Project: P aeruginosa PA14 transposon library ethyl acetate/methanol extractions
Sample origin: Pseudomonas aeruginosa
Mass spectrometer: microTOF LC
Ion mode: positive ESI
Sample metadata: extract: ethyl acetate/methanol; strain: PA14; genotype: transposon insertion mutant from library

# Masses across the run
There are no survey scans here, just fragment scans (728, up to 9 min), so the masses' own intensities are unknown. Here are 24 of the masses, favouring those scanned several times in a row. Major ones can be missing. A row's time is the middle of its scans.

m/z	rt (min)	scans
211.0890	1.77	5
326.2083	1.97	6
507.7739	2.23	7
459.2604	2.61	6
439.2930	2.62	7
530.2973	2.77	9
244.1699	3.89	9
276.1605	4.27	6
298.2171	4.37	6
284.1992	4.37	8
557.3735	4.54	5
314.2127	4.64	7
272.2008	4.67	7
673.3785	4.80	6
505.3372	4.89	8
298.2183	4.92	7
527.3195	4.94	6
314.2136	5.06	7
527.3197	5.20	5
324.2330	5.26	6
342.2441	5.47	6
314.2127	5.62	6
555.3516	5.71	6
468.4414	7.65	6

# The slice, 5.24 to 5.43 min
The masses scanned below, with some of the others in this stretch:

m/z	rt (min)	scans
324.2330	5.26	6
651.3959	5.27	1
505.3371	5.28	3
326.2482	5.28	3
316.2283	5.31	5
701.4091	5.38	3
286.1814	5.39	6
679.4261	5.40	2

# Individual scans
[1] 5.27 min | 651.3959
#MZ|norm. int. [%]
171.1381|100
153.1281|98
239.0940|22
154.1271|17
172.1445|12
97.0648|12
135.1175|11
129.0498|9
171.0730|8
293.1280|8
Likely formula C32H58O13 ([M+H]+, ion C32H59O13+). This scan alone may not settle the call. Estimated probability 0.74.
Annotated peaks:
m/z 97.0648 C6H9O+
m/z 135.1175 C10H15+
m/z 153.1281 C10H17O+
m/z 171.1381 C10H19O2+
m/z 239.0940 C12H15O5+
Possible structures for C32H58O13 [M+H]+ (probability):
36% Rha-Rha-C10-C10, CCCCCCCC(CC(=O)O)OC(=O)CC(CCCCCCC)OC1OC(C)C(O)C(O)C1OC1OC(C)C(O)C(O)C1O
7% CCCCCCCC(CC(=O)O)OC(=O)CC(CCCCCCC)OC1OC(C)C(O)C(OC2OC(C)C(O)C(O)C2O)C1O
57% other

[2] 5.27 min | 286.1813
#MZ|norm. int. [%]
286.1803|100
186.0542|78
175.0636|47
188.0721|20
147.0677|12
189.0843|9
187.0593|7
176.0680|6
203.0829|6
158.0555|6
Likely calcium adduct ion: CaC15H29NNa+. Estimated probability 0.79.

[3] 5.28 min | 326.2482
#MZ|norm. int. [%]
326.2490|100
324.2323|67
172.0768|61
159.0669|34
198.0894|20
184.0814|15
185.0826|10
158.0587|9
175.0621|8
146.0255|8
Likely formula C22H31NO ([M+H]+, ion C22H32NO+). Estimated probability 0.93.
Annotated peaks:
m/z 158.0587 C10H8NO+
m/z 172.0768 C11H10NO+
m/z 198.0894 C13H12NO+
m/z 326.2490 C22H32NO+ (precursor)

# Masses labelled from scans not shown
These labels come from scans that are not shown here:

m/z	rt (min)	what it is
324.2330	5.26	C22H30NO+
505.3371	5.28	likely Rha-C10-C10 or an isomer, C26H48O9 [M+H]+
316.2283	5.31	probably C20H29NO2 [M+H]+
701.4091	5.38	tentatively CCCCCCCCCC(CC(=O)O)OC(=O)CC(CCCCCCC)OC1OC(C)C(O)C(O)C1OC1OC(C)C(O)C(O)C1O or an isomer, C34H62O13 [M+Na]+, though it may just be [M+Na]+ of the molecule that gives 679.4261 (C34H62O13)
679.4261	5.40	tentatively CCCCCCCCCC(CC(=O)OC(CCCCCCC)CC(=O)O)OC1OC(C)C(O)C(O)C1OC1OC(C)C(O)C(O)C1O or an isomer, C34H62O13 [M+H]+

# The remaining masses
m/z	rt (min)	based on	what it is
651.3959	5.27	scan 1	probably C32H58O13 [M+H]+
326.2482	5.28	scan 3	probably C22H31NO [M+H]+
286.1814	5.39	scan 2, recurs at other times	probably a calcium adduct ion (perhaps background, or a peak's tail)